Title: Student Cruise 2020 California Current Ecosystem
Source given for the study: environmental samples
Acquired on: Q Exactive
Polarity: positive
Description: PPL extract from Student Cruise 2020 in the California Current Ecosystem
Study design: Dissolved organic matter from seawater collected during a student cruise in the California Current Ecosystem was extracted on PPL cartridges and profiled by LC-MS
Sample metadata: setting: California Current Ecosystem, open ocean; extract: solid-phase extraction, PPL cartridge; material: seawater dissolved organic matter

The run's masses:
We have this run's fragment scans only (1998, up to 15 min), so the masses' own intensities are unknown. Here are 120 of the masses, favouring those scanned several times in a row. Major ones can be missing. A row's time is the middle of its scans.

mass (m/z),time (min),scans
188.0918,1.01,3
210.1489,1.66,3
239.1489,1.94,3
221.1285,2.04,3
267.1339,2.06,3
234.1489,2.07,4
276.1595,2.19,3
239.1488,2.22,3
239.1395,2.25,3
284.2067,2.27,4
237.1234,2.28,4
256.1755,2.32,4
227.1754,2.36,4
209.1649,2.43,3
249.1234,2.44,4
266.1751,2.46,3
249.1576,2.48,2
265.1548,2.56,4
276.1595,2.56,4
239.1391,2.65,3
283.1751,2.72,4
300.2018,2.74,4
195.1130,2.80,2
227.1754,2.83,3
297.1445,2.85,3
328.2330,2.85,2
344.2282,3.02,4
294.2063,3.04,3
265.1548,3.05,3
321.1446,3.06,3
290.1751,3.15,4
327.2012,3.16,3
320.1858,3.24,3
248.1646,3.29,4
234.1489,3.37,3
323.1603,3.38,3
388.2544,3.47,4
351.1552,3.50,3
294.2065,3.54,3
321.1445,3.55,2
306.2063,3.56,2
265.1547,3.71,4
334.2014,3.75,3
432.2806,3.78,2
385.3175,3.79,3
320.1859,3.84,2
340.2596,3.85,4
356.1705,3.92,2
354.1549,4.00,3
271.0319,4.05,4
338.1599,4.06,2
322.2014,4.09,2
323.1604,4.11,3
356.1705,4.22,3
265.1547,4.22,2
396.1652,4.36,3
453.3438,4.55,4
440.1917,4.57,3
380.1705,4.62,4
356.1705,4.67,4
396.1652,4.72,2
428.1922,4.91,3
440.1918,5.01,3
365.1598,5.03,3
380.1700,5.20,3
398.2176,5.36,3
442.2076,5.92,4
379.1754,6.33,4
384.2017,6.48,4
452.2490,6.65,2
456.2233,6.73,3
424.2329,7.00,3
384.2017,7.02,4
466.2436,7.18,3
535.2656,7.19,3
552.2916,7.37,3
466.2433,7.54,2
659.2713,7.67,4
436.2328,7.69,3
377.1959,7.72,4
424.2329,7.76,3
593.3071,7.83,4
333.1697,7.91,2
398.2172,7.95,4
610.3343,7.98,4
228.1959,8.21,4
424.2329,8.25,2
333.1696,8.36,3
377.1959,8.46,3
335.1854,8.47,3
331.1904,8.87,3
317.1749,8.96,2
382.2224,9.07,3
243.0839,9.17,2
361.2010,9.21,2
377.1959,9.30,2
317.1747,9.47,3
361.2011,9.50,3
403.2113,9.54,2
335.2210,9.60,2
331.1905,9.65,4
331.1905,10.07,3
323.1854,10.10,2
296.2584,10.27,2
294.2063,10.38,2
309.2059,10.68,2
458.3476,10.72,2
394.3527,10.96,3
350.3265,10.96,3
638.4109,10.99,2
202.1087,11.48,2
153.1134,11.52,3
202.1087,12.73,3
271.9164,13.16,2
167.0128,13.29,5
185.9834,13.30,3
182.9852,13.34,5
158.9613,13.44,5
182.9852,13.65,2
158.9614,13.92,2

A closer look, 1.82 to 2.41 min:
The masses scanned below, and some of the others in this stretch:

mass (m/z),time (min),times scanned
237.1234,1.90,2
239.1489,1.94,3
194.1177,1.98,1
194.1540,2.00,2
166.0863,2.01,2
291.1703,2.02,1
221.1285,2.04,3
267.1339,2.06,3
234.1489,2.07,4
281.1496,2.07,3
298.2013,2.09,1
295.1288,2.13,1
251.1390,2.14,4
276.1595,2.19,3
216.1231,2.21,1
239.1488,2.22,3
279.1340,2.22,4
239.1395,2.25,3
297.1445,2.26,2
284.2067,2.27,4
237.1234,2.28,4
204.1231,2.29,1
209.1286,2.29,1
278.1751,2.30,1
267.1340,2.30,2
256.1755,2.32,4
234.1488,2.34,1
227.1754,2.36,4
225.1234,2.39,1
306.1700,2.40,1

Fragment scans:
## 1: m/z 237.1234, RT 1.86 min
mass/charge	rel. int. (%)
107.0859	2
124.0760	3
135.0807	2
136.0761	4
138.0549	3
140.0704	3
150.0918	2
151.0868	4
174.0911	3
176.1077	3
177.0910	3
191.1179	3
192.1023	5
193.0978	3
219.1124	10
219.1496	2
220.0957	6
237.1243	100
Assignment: The ion is C12H17N2O3+.

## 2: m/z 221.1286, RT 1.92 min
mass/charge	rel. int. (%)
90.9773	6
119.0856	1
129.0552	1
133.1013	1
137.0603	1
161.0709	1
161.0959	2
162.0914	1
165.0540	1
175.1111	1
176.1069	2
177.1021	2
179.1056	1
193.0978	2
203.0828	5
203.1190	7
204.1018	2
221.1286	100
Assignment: The ion is C12H17N2O2+.

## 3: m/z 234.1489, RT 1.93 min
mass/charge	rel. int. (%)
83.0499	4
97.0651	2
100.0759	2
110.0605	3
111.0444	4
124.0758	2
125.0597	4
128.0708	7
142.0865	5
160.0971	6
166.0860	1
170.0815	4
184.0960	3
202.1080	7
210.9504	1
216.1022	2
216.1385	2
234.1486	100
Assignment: Fragment formulas: 142.0865 C7H12NO2+, 128.0708 C6H10NO2+, 111.0444 C6H7O2+, 83.0499 C5H7O+. The ion is C14H20NO2+.

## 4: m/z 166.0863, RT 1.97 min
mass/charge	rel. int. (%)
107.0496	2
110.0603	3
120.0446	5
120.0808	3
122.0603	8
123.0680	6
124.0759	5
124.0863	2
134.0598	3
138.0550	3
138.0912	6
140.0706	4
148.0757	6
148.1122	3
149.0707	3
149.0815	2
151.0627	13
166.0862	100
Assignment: The ion is C9H12NO2+.

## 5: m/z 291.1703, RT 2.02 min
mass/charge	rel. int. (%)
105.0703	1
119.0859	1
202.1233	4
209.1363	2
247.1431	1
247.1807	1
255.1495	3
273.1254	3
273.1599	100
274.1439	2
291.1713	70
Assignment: Peaks explained: 273.1599 C16H21N2O2+, 202.1233 C13H16NO+. [M+H]+ of C16H22N2O3; a weak lead is Procaterol, CCC(NC(C)C)C(O)c1ccc(O)c2nc(O)ccc12 or something close to it.
Chance of each structure for C16H22N2O3 [M+H]+:
- Procaterol, CCC(NC(C)C)C(O)c1ccc(O)c2nc(O)ccc12 0.39
- CC1CC23NC4CCN2C(=O)CCC32C(CC(=O)C42)C1O (in silico) 0.03
- other 0.58

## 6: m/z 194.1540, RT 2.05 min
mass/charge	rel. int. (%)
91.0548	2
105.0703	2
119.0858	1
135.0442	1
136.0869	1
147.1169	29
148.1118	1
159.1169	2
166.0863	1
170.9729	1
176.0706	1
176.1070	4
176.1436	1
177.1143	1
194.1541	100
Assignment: The ion is C12H20NO+.

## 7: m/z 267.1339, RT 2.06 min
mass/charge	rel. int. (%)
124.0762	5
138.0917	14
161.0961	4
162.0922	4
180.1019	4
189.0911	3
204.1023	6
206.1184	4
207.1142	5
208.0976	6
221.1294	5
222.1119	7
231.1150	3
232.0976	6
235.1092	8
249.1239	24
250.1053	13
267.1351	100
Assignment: The ion is C13H19N2O4+.

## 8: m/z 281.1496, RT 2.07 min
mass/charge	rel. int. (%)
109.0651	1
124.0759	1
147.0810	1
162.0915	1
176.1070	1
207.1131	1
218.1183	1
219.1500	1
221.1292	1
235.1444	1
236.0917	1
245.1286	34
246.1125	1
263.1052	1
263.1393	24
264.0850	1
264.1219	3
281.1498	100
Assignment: The ion is C14H21N2O4+.
Chance of each structure for C14H20N2O4 [M+H]+:
- NCCCC(NC(Cc1ccccc1)C(=O)O)C(=O)O 0.16
- 2,5-bis(propylamino)terephthalic acid, CCCNc1cc(C(=O)O)c(NCCC)cc1C(=O)O 0.09
- other 0.75

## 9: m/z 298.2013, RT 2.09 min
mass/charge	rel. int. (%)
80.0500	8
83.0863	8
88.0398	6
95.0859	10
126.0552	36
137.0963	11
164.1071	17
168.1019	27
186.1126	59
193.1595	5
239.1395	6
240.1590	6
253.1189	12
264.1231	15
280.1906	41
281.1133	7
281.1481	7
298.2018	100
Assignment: The ion is C16H28NO4+.

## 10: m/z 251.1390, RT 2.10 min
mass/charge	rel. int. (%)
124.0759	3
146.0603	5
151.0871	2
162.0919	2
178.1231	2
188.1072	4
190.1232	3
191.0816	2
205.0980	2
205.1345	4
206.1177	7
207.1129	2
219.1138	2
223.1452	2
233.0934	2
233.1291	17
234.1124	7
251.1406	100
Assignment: The ion is C13H19N2O3+.

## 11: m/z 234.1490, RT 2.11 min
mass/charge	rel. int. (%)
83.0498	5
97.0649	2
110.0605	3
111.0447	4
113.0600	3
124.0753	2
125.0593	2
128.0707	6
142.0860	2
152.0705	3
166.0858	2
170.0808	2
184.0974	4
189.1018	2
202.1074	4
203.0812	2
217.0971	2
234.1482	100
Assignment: The ion is C14H20NO2+.

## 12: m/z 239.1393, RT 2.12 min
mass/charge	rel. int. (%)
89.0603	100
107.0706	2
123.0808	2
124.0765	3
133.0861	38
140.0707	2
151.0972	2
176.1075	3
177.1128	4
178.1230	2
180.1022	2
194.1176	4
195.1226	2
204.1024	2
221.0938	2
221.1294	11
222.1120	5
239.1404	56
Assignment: Ion C12H19N2O3+, likely [M+H]+ of C12H18N2O3; structure open.
Chance of each structure for C12H18N2O3 [M+H]+:
- Secobarbital, C=CCC1(C(C)CCC)C(O)=NC(=O)N=C1O 0.15
- other 0.85

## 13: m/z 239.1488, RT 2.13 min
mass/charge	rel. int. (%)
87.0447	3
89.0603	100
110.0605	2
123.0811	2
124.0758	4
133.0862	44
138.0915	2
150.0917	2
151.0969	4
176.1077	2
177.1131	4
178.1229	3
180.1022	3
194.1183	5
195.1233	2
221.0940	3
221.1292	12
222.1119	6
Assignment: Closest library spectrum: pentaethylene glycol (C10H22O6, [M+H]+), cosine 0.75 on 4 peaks; too weak to name it. Formula candidates: C10H23O6+, score 0.76. If right, neutral C10H22O6, [M+H]+. If C10H23O6+: assigned product ions: 133.0862 C6H13O3+, 89.0603 C4H9O2+.

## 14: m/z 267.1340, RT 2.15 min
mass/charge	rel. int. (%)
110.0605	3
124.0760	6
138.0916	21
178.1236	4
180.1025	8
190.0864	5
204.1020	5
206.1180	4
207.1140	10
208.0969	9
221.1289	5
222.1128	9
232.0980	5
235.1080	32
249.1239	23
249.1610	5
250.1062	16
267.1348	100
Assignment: The ion is C13H19N2O4+.

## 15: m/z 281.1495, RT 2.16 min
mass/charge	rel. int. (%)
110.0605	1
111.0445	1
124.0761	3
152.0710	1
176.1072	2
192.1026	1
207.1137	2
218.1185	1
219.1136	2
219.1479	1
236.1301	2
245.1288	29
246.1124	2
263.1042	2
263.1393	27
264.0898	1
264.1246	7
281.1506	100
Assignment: The ion is C14H21N2O4+.
Chance of each structure for C14H20N2O4 [M+H]+:
- NCCCC(NC(Cc1ccccc1)C(=O)O)C(=O)O 0.15
- 2,5-bis(propylamino)terephthalic acid, CCCNc1cc(C(=O)O)c(NCCC)cc1C(=O)O 0.09
- other 0.76

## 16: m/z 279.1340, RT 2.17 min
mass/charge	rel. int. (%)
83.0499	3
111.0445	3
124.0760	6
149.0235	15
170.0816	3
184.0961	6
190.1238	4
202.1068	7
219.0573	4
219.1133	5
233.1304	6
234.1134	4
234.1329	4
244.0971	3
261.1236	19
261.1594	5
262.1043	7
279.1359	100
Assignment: Peaks explained: 261.1236 C14H17N2O3+, 149.0235 C8H5O3+, 124.0760 C7H10NO+. The ion is C14H19N2O4+.

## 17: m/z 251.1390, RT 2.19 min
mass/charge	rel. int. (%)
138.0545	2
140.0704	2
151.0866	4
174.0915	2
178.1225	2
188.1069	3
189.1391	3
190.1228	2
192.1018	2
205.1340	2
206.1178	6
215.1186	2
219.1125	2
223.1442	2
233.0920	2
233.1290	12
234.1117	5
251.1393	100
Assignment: The ion is C13H19N2O3+.

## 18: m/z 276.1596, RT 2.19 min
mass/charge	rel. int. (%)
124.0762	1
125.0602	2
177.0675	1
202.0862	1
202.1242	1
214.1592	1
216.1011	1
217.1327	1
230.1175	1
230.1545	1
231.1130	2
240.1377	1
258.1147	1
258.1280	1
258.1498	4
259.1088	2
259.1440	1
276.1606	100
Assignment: The ion is C16H22NO3+.

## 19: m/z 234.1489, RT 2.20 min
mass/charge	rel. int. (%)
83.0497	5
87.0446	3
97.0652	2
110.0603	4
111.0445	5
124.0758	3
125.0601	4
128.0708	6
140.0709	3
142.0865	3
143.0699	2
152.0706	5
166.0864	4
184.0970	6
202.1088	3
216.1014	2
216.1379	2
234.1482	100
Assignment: Assigned ions: 128.0708 C6H10NO2+, 83.0497 C5H7O+. The ion is C14H20NO2+.

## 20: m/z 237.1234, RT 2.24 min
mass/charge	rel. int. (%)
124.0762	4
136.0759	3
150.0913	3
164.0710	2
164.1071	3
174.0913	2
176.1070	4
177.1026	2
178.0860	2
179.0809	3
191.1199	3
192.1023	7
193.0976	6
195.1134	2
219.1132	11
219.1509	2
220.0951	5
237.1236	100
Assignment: The ion is C12H17N2O3+.

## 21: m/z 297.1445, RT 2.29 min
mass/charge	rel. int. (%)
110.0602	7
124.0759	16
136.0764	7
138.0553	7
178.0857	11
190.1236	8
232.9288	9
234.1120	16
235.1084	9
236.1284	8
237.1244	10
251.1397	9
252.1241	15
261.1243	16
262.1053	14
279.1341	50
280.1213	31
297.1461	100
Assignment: Fragment formulas: 279.1341 C14H19N2O4+, 261.1243 C14H17N2O3+, 124.0759 C7H10NO+. The ion is C14H21N2O5+.

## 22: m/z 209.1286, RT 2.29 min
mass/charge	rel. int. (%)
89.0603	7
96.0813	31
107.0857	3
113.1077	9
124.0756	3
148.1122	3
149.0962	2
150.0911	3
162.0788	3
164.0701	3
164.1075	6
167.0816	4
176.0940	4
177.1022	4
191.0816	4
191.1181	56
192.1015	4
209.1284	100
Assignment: Ion formula probably C11H17N2O2+. This spectrum alone may not be enough to confirm it.

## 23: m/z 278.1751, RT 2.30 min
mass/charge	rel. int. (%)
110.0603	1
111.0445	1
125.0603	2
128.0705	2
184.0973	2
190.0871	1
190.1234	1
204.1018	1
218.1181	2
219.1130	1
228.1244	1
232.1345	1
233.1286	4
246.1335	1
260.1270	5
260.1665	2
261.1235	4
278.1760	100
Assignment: Ion formula probably C16H24NO3+.

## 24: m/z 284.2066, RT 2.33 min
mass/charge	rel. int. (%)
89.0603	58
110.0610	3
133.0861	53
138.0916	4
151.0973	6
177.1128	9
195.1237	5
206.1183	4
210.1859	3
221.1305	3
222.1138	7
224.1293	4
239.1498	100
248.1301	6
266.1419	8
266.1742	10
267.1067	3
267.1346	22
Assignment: Fragments: 239.1498 C10H23O6+, 195.1237 C8H19O5+, 151.0973 C6H15O4+, 133.0861 C6H13O3+, 89.0603 C4H9O2+. Ion C12H30NO6+, likely [M+NH4]+ of C12H26O6; structure open. Likely class: Organooxygen compounds.
Chance of each structure for C12H26O6 [M+NH4]+:
- 3,6,9,12,15-Pentaoxaheptadecan-1-ol, CCOCCOCCOCCOCCOCCO 0.41
- other 0.59

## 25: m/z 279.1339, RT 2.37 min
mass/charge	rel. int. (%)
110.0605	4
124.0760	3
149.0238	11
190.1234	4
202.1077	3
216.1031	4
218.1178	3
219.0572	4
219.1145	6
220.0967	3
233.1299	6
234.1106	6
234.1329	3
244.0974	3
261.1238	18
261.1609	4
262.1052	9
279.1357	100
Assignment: Fragments: 261.1238 C14H17N2O3+, 149.0238 C8H5O3+. Ion formula probably C14H19N2O4+.

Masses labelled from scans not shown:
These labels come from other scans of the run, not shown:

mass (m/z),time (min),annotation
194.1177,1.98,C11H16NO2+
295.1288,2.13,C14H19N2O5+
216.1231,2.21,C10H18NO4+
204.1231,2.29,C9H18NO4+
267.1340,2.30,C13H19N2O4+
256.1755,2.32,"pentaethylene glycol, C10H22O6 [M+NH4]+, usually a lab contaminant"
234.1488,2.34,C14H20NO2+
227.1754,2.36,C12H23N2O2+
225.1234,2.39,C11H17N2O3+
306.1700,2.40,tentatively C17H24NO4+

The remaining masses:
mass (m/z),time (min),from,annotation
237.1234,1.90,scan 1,C12H17N2O3+
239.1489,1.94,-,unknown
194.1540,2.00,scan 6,C12H20NO+
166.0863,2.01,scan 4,C9H12NO2+
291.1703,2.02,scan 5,"tentatively Procaterol or an isomer, C16H22N2O3 [M+H]+"
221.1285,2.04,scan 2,C12H17N2O2+
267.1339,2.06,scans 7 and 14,C13H19N2O4+
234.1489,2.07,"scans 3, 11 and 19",C14H20NO2+
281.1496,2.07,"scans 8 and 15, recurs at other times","C14H21N2O4+ (perhaps background, or a peak's tail)"
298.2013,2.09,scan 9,C16H28NO4+
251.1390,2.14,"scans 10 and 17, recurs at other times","C13H19N2O3+ (perhaps background, or a peak's tail)"
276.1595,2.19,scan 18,C16H22NO3+
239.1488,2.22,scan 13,unknown
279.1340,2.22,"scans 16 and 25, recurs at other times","C14H19N2O4+ (perhaps background, or a peak's tail)"
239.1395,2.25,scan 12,probably C12H18N2O3 [M+H]+
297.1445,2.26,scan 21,C14H21N2O5+
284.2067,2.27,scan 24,probably C12H26O6 [M+NH4]+
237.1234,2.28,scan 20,C12H17N2O3+
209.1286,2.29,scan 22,tentatively C11H17N2O2+
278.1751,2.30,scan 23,tentatively C16H24NO3+